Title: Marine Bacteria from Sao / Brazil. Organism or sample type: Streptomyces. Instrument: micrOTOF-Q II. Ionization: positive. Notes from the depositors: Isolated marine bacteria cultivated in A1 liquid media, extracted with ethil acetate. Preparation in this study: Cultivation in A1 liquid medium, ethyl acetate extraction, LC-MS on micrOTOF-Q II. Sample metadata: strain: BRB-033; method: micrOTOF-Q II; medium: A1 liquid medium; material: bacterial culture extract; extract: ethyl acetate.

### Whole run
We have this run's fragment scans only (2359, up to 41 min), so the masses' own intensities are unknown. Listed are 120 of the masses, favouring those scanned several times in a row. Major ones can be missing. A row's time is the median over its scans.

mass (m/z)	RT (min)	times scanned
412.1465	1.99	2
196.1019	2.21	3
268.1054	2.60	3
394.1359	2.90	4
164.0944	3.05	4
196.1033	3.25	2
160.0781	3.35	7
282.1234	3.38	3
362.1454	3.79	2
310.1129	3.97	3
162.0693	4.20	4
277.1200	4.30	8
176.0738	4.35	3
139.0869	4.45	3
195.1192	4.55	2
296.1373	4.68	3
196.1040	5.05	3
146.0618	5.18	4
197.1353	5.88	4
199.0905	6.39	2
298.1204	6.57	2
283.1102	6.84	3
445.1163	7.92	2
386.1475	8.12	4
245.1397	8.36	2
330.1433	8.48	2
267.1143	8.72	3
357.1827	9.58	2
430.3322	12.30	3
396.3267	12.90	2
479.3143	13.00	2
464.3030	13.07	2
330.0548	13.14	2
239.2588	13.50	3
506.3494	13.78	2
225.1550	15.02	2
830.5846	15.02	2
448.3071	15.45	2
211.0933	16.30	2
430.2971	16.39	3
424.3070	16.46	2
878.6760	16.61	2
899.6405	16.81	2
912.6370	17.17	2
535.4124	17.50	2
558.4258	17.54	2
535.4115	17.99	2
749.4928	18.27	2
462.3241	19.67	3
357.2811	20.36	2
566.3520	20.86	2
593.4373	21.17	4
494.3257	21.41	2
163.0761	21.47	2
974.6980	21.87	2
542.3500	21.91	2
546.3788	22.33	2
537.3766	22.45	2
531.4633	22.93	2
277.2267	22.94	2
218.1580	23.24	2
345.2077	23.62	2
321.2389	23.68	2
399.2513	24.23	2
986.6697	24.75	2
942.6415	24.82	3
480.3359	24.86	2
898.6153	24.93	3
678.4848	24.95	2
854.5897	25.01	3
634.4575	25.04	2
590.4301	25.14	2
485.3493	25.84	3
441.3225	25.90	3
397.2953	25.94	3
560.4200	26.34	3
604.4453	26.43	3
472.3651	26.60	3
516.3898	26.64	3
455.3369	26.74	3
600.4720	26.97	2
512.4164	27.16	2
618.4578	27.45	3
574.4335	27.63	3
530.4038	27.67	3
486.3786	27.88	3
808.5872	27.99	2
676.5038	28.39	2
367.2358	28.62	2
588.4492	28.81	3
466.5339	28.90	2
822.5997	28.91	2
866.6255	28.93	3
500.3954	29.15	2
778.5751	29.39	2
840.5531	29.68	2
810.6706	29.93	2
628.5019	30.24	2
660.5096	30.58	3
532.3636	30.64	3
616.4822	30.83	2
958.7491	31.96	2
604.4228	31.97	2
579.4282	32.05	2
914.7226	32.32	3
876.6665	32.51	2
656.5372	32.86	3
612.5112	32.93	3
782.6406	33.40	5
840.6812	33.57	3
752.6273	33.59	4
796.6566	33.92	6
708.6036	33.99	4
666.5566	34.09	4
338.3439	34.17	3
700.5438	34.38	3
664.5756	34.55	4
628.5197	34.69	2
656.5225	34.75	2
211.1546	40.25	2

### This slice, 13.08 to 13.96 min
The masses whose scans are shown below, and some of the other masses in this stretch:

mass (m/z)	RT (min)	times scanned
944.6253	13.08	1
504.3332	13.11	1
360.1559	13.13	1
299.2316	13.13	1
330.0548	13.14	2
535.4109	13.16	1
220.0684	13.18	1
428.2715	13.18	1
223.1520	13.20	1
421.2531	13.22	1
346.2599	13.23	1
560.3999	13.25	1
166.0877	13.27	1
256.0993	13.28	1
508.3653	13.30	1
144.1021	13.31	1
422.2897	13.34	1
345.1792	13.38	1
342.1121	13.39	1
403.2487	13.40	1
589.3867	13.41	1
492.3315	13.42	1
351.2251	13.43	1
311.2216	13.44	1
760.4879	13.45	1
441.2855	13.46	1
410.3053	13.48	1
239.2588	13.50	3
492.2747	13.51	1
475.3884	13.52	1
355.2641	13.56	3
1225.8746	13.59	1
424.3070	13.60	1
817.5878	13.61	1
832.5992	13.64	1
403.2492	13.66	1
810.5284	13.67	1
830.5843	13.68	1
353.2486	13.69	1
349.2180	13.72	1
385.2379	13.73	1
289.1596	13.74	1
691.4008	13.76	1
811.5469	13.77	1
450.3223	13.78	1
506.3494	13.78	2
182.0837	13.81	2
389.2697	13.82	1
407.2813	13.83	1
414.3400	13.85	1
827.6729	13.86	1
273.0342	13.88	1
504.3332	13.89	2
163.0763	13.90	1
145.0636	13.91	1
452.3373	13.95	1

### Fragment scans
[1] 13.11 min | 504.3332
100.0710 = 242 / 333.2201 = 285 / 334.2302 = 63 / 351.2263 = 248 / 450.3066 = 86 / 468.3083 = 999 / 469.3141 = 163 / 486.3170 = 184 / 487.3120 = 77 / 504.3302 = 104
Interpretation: Likely formula C29H45NO6 ([M+H]+, ion C29H46NO6+). (p = 0.81).
Annotated peaks: 504.3302 = C29H46NO6+ precursor; 486.3170 = C29H44NO5+ (H2O lost); 468.3083 = C29H42NO4+ (2 H2O lost)

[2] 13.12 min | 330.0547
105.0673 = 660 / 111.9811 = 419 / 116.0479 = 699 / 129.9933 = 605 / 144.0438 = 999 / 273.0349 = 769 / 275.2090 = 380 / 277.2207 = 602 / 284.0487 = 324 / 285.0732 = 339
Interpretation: Tentative composition C15H12N3O4S+.

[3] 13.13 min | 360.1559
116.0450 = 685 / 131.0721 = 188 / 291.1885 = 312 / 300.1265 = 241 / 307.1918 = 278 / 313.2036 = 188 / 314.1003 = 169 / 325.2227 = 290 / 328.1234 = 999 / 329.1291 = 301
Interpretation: No confident formula. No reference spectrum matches.

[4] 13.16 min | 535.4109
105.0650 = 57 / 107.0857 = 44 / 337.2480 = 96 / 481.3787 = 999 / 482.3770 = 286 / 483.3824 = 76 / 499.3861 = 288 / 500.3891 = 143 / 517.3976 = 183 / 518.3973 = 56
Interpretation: Likely formula C31H54N2O5 ([M+H]+, ion C31H55N2O5+). (p = 0.96).
Annotated peaks: 517.3976 = C31H53N2O4+ (H2O lost); 499.3861 = C31H51N2O3+ (2 H2O lost); 482.3770 = C28H52NO5+ (C3H3N lost); 481.3787 = C31H49N2O2+ (3 H2O lost); 337.2480 = C19H33N2O3+ (C12H22O2 lost); 107.0857 = C8H11+; 105.0650 = C3H9N2O2+
Ranked candidates for C31H54N2O5 [M+H]+: N-acetyl-cadaverine-CA, CC(=O)NCCCCCNC(=O)CCC(C)C1CCC2C3C(O)CC4CC(O)CCC4(C)C3CC(O)C12C (in silico), p=10%; CC(=O)NCCCCCNC(=O)CCC(C)C1CCC2C3C(O)C(O)C4CC(O)CCC4(C)C3CCC12C (in silico), p=4%; other, p=86%

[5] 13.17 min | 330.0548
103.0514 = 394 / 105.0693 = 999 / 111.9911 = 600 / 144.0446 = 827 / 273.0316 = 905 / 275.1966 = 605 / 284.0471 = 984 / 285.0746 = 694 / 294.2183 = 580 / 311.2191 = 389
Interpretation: Precursor loses CH2O2 to 284.0471. Formula candidates: C15H12N3O4S+, score 0.66. Top candidate: [M+H]+ of C15H11N3O4S. Under C15H12N3O4S+: assigned ions: 284.0471 C14H10N3O2S+, 273.0316 C13H9N2O3S+, 144.0446 C9H6NO+. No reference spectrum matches.

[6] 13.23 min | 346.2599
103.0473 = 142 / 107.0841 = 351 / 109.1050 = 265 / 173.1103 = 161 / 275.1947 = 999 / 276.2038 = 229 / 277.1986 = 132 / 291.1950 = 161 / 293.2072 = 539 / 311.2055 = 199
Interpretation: Tentative composition C18H36NO5+. Some main peaks are unassigned, so the spectrum may be mixed.

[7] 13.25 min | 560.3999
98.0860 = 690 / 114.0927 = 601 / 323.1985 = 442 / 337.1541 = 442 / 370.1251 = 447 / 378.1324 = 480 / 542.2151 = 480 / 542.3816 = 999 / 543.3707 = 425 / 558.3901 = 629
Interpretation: Precursor loses NH3 to 543.3707, H2O to 542.3816. No confident formula. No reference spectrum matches.

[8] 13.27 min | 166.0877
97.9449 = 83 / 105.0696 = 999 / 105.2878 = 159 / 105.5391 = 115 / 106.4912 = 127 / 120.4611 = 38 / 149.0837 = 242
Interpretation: Likely formula C9H11NO2 ([M+H]+, ion C9H12NO2+). (p = 0.92).
Annotated peaks: 105.0696 = C8H9+ (CH3NO2 lost)

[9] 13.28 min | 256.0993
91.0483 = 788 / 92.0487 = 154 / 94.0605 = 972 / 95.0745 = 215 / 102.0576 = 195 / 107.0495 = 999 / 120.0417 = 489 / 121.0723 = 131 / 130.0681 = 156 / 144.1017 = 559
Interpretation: Tentative composition C15H14NO3+. Some main peaks are unassigned, so the spectrum may be mixed.

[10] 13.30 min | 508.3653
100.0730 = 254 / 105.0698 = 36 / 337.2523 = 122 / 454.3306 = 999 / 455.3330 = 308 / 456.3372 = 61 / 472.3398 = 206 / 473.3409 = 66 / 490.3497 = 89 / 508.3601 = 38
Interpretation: [M+H]+ of C29H49NO6; probably Val-CA, CC(C)C(NC(=O)CCC(C)C1CCC2C3C(O)CC4CC(O)CCC4(C)C3CC(O)C12C)C(=O)O or a near isomer. (p = 0.72).
Annotated peaks: 508.3601 = C29H50NO6+ precursor; 490.3497 = C29H48NO5+ (H2O lost); 472.3398 = C29H46NO4+ (2 H2O lost); 454.3306 = C29H44NO3+ (3 H2O lost)

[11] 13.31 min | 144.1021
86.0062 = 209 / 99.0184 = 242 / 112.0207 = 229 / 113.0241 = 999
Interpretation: Tentative composition C7H14NO2+. Some main peaks are unassigned, so the spectrum may be mixed.

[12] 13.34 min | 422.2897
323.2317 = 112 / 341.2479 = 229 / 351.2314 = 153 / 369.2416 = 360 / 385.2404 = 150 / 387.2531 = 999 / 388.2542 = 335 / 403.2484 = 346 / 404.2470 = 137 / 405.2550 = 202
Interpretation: Likely formula C24H36O5 ([M+NH4]+, ion C24H40NO5+). (p = 0.87).
Annotated peaks: 387.2531 = C24H35O4+ (H2O + NH3 lost); 369.2416 = C24H33O3+ (2 H2O + NH3 lost); 351.2314 = C24H31O2+; 341.2479 = C23H33O2+; 323.2317 = C23H31O+
Ranked candidates for C24H36O5 [M+NH4]+: 3a-7,12-diketo-cholanic-acid, CC(CCC(=O)O)C1CCC2C3C(=O)CC4CC(O)CCC4(C)C3CC(=O)C12C, p=14%; 3alpha-Hydroxy-1,7-dioxo-5beta-cholan-24-oic Acid, CC(CCC(=O)O)C1CCC2C3C(=O)CC4CC(O)CC(=O)C4(C)C3CCC12C, p=8%; other, p=78%

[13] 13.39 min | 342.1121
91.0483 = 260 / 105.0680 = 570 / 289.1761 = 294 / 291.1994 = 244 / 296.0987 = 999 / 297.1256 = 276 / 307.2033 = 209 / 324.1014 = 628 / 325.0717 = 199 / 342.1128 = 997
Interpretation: No confident formula. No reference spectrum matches.

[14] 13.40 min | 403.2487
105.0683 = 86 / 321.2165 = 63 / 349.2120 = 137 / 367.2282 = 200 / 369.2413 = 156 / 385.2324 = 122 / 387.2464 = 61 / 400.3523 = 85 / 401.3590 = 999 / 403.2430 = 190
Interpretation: Tentative composition C24H35O5+.

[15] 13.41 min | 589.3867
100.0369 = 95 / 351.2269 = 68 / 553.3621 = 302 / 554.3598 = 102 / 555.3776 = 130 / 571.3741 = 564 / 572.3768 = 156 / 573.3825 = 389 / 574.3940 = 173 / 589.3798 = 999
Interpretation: Precursor loses H2O to 571.3741, 2 H2O to 553.3621. Formula candidates: C33H53N2O7+, score 0.71. Under C33H53N2O7+: assigned product ions: 571.3741 C33H51N2O6+, 553.3621 C33H49N2O5+. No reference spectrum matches.

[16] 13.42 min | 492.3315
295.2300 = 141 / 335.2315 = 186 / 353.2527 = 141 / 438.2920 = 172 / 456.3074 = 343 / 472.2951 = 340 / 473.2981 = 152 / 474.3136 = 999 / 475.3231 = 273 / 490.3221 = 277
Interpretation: Precursor loses H2O to 474.3136, 2 H2O to 456.3074, 3 H2O to 438.2920. No confident formula. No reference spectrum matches.

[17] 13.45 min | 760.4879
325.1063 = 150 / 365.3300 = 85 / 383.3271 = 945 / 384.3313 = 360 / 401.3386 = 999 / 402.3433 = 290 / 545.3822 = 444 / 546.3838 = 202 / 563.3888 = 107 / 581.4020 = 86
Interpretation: Likely formula C39H66O13 ([M+NH4]+, ion C39H70NO13+). (p = 0.93).
Annotated peaks: 581.4020 = C33H57O8+ (C6H13NO5 lost); 563.3888 = C33H55O7+ (C6H15NO6 lost); 401.3386 = C27H45O2+; 383.3271 = C27H43O+; 325.1063 = C19H17O5+

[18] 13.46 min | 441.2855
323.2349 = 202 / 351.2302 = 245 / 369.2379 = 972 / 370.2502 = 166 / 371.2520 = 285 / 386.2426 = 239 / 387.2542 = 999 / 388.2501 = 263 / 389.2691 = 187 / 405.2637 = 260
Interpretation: Tentative composition C24H41O7+. (p = 0.84). Class: Steroids and steroid derivatives.
Annotated peaks: 405.2637 = C24H37O5+ (2 H2O lost); 387.2542 = C24H35O4+ (3 H2O lost); 369.2379 = C24H33O3+; 351.2302 = C24H31O2+; 323.2349 = C23H31O+

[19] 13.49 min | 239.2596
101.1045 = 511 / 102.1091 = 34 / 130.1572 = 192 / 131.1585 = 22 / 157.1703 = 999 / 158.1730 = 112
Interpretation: No confident formula. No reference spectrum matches.

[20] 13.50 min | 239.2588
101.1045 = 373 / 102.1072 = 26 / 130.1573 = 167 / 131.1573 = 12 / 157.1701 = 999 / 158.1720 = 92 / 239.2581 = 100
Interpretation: No confident formula. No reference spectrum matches.

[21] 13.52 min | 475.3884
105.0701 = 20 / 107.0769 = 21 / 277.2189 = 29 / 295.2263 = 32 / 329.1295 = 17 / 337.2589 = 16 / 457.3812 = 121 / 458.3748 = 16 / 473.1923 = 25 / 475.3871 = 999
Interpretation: Formula candidates: C29H51N2O3+, score 0.81. Top candidate: [M+H]+ of C29H50N2O3. Under C29H51N2O3+: assigned ions: 457.3812 C29H49N2O2+, 295.2263 C18H31O3+, 105.0701 C8H9+. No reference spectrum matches.

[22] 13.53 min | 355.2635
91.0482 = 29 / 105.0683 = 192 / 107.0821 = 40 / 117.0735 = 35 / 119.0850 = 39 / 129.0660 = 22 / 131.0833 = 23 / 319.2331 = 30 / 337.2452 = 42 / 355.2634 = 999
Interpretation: Tentative composition C24H35O2+. A better scan would help confirm this. (p = 0.79).
Annotated peaks: 355.2634 = C24H35O2+ precursor; 131.0833 = C10H11+; 119.0850 = C9H11+; 105.0683 = C8H9+

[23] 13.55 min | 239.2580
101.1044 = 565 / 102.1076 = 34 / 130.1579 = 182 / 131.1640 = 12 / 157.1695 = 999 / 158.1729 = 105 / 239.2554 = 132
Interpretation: No confident formula. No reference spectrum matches.

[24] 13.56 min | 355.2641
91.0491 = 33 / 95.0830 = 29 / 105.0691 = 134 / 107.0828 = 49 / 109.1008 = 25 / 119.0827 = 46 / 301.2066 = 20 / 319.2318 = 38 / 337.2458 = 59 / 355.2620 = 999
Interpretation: Tentative composition C24H35O2+. A better scan would help confirm this.

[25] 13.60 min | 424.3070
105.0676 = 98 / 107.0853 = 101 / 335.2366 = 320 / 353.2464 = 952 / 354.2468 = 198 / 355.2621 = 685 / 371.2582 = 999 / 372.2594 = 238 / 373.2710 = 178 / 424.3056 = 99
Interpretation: [M+NH4]+ of C24H38O5; probably 3-Dehydrocholic acid, CC(CCC(=O)O)C1CCC2C3C(O)CC4CC(=O)CCC4(C)C3CC(O)C12C or a near isomer. (p = 0.82). Class: Steroids and steroid derivatives.
Annotated peaks: 424.3056 = C24H42NO5+ precursor; 371.2582 = C24H35O3+ (2 H2O + NH3 lost); 353.2464 = C24H33O2+; 335.2366 = C24H31O+; 107.0853 = C8H11+; 105.0676 = C8H9+
Ranked candidates for C24H38O5 [M+NH4]+: 3-Dehydrocholic acid, CC(CCC(=O)O)C1CCC2C3C(O)CC4CC(=O)CCC4(C)C3CC(O)C12C, p=37%; other, p=63%

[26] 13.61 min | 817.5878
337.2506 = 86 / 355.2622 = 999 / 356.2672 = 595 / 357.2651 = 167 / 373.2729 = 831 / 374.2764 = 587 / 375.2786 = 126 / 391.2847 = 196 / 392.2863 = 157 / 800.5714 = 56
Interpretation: Ion formula C48H81O10+; adduct and structure open. (p = 1.00). Class: Steroids and steroid derivatives.
Annotated peaks: 391.2847 = C24H39O4+; 373.2729 = C24H37O3+; 355.2622 = C24H35O2+; 337.2506 = C24H33O+

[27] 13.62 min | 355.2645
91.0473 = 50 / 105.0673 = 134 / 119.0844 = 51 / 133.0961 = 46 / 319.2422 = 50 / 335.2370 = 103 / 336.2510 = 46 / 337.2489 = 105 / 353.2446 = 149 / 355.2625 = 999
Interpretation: Tentative composition C24H35O2+.

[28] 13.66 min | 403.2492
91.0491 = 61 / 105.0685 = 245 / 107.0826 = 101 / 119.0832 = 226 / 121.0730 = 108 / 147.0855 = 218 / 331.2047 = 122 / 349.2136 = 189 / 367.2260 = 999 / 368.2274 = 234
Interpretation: Likely formula C24H34O5 ([M+H]+, ion C24H35O5+). (p = 0.81).
Annotated peaks: 367.2260 = C24H31O3+ (2 H2O lost); 349.2136 = C24H29O2+ (3 H2O lost); 331.2047 = C24H27O+; 119.0832 = C9H11+; 105.0685 = C8H9+

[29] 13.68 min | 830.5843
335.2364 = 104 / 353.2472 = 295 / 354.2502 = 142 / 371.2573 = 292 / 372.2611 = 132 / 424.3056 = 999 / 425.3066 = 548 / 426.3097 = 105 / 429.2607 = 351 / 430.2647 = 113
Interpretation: Appears at about the same time as scan 25, and together they fit one molecule, C24H38O5, as [M+NH4]+ there and [2M+NH4]+ here. [2M+NH4]+ of C24H38O5; probably 3-Dehydrocholic acid, CC(CCC(=O)O)C1CCC2C3C(O)CC4CC(=O)CCC4(C)C3CC(O)C12C or a near isomer. Another ion of the same compound would help confirm this. (p = 0.80).
Annotated peaks: 429.2607 = C26H37O5+; 424.3056 = C24H42NO5+; 371.2573 = C24H35O3+; 353.2472 = C24H33O2+; 335.2364 = C24H31O+

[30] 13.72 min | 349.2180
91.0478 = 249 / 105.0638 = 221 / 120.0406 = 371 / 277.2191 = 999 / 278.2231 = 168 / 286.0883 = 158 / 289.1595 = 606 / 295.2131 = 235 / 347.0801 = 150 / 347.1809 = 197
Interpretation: Tentative composition C24H29O2+. May be an in-source fragment. Some main peaks are unassigned, so the spectrum may be mixed.

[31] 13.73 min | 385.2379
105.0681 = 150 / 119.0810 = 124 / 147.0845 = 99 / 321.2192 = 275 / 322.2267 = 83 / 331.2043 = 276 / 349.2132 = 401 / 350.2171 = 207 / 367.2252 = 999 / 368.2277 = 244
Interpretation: Appears at about the same time as scan 28, and together they fit one molecule, C24H34O5, as [M+H]+ there and [M+H-H2O]+ here. So this ion is probably C24H33O4+.
Annotated peaks: 367.2252 = C24H31O3+ (H2O lost); 349.2132 = C24H29O2+ (2 H2O lost); 331.2043 = C24H27O+ (3 H2O lost); 321.2192 = C23H29O+ (CH2O2 + H2O lost); 105.0681 = C8H9+

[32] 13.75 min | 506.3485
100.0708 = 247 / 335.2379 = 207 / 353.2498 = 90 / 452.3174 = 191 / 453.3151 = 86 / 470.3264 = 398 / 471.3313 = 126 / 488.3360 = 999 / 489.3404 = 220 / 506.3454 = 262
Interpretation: Ion formula C29H48NO6+; adduct and structure open. (p = 0.99).
Annotated peaks: 506.3454 = C29H48NO6+ precursor; 488.3360 = C29H46NO5+ (H2O lost); 470.3264 = C29H44NO4+ (2 H2O lost); 453.3151 = C26H45O6+ (C3H3N lost); 452.3174 = C29H42NO3+ (3 H2O lost); 335.2379 = C17H35O6+ (C12H13N lost)

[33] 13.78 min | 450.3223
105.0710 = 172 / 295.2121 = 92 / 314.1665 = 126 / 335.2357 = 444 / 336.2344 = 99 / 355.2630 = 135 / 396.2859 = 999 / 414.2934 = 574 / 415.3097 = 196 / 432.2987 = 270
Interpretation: Tentative composition C26H44NO5+. (p = 0.87). Class: Steroids and steroid derivatives.
Annotated peaks: 396.2859 = C26H38NO2+ (3 H2O lost); 355.2630 = C24H35O2+; 335.2357 = C24H31O+; 105.0710 = C8H9+
Ranked candidates for C26H43NO5 [M+H]+: glycodeoxycholic acid, CC(CCC(=O)NCC(=O)O)C1CCC2C3CCC4CC(O)CCC4(C)C3CC(O)C12C, p=25%; other, p=75%

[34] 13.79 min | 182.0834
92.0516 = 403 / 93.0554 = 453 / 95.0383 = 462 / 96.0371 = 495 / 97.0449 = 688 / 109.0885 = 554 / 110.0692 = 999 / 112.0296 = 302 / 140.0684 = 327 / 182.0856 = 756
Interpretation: No confident formula. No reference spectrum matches.

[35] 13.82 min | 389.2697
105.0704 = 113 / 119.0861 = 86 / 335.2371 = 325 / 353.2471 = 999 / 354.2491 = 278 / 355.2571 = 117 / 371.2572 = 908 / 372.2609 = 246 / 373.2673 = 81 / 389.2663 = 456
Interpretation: Likely formula C24H36O4 ([M+H]+, ion C24H37O4+). (p = 0.79). Class: Steroids and steroid derivatives.
Annotated peaks: 389.2663 = C24H37O4+ precursor; 371.2572 = C24H35O3+ (H2O lost); 353.2471 = C24H33O2+ (2 H2O lost); 335.2371 = C24H31O+ (3 H2O lost); 119.0861 = C9H11+; 105.0704 = C8H9+

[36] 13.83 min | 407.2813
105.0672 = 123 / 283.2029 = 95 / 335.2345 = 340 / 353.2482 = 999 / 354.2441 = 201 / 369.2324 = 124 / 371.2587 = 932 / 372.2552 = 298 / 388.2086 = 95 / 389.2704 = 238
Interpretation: Likely formula C24H38O5 ([M+H]+, ion C24H39O5+). (p = 0.76).
Annotated peaks: 389.2704 = C24H37O4+ (H2O lost); 371.2587 = C24H35O3+ (2 H2O lost); 353.2482 = C24H33O2+ (3 H2O lost); 335.2345 = C24H31O+

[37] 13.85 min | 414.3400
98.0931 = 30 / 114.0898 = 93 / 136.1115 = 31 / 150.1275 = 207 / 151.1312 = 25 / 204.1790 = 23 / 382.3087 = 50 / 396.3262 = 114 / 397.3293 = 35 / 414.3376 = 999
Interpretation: Tentative composition C27H44NO2+. (p = 0.78).
Annotated peaks: 414.3376 = C27H44NO2+ precursor; 396.3262 = C27H42NO+ (H2O lost); 382.3087 = C26H40NO+ (CH4O lost); 150.1275 = C10H16N+; 136.1115 = C9H14N+; 114.0898 = C6H12NO+

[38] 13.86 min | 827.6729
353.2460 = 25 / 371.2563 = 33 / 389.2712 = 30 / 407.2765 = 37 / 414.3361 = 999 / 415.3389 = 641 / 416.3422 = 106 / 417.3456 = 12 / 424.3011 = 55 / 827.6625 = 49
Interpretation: Tentative composition C54H87N2O4+. Another ion of the same compound would help confirm this. (p = 0.68).
Annotated peaks: 827.6625 = C54H87N2O4+ precursor; 424.3011 = C31H38N+; 414.3361 = C27H44NO2+

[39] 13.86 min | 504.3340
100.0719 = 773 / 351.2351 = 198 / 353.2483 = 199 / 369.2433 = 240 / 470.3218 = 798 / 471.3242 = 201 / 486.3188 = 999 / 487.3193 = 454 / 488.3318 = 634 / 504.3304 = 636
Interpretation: Tentative composition C29H46NO6+.

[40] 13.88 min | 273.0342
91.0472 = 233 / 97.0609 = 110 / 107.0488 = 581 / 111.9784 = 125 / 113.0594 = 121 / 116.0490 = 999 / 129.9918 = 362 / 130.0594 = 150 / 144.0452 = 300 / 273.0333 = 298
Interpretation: [M+H]+ of C13H8N2O3S; best candidate, uncertain: Indolokine A5, O=C(O)c1csc(C(=O)c2c[nH]c3ccccc23)n1.

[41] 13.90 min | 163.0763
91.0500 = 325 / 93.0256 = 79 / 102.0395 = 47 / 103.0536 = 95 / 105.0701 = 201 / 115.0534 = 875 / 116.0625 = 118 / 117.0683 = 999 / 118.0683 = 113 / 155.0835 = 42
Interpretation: Likely formula C10H10O2 ([M+H]+, ion C10H11O2+). (p = 0.91).
Annotated peaks: 117.0683 = C9H9+ (CH2O2 lost); 115.0534 = C9H7+ (CH4O2 lost); 105.0701 = C8H9+ (C2H2O2 lost); 103.0536 = C8H7+ (C2H4O2 lost)

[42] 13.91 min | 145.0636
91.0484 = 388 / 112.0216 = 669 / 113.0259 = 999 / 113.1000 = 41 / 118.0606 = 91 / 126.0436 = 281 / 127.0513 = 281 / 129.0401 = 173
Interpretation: Tentative composition C10H9O+. Another ion of the same compound would help confirm this. Some main peaks are unassigned, so the spectrum may be mixed.

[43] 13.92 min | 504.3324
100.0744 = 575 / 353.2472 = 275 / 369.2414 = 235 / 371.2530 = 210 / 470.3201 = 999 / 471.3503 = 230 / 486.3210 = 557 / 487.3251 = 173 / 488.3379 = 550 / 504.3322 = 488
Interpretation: Tentative composition C29H46NO6+. A better scan would help confirm this.

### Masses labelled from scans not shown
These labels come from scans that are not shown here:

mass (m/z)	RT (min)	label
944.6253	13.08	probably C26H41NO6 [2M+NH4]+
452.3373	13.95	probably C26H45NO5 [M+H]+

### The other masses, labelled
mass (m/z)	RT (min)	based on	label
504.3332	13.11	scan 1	probably C29H45NO6 [M+H]+
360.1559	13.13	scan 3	unknown
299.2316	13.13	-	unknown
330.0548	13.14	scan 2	tentatively C15H12N3O4S+
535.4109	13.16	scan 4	probably C31H54N2O5 [M+H]+
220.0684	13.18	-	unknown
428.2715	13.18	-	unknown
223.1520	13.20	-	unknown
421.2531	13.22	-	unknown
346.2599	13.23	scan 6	tentatively C18H36NO5+ (the spectrum may be mixed)
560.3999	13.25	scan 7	unknown
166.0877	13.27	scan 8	probably C9H11NO2 [M+H]+
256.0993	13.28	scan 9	tentatively C15H14NO3+ (the spectrum may be mixed)
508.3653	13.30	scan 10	likely Val-CA or an isomer, C29H49NO6 [M+H]+
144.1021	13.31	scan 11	tentatively C7H14NO2+ (the spectrum may be mixed)
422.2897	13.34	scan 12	probably C24H36O5 [M+NH4]+
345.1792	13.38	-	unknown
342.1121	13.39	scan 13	unknown
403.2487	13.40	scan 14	tentatively C24H35O5+
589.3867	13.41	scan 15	unknown
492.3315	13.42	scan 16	unknown
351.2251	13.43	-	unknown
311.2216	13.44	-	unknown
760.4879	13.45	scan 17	probably C39H66O13 [M+NH4]+
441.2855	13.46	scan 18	tentatively C24H41O7+
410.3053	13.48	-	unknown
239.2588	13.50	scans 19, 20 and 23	unknown
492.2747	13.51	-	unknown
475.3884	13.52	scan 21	unknown
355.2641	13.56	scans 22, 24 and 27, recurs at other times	tentatively C24H35O2+ (perhaps background, or a peak's tail)
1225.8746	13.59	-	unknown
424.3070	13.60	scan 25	likely 3-Dehydrocholic acid or an isomer, C24H38O5 [M+NH4]+
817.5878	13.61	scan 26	C48H81O10+
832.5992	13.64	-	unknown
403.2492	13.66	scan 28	probably C24H34O5 [M+H]+
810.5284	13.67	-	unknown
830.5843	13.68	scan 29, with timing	probably [2M+NH4]+ of the molecule that gives 424.3070 (likely 3-Dehydrocholic acid or an isomer)
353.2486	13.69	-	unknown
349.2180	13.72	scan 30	tentatively C24H29O2+ (the spectrum may be mixed)
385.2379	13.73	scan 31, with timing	probably [M+H-H2O]+ of the molecule that gives 403.2492 (C24H34O5)
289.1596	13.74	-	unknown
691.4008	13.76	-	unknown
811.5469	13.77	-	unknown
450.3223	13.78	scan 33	tentatively C26H44NO5+
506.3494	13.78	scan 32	C29H48NO6+
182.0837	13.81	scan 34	unknown
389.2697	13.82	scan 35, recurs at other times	probably C24H36O4 [M+H]+ (perhaps background, or a peak's tail)
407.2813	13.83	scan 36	probably C24H38O5 [M+H]+
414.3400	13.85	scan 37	tentatively C27H44NO2+
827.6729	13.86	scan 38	tentatively C54H87N2O4+
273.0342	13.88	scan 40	tentatively Indolokine A5, C13H8N2O3S [M+H]+
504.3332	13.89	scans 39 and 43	tentatively C29H46NO6+
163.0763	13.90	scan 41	probably C10H10O2 [M+H]+
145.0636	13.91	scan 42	tentatively C10H9O+ (the spectrum may be mixed)

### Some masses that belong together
- At 13.60 min, 2 masses probably come from one molecule, likely 3-Dehydrocholic acid or an isomer (C24H38O5): 424.3070 [M+NH4]+ and 830.5843 [2M+NH4]+.
- At 13.66 min, 2 masses probably come from one molecule, C24H34O5: 403.2492 [M+H]+ and 385.2379 [M+H-H2O]+.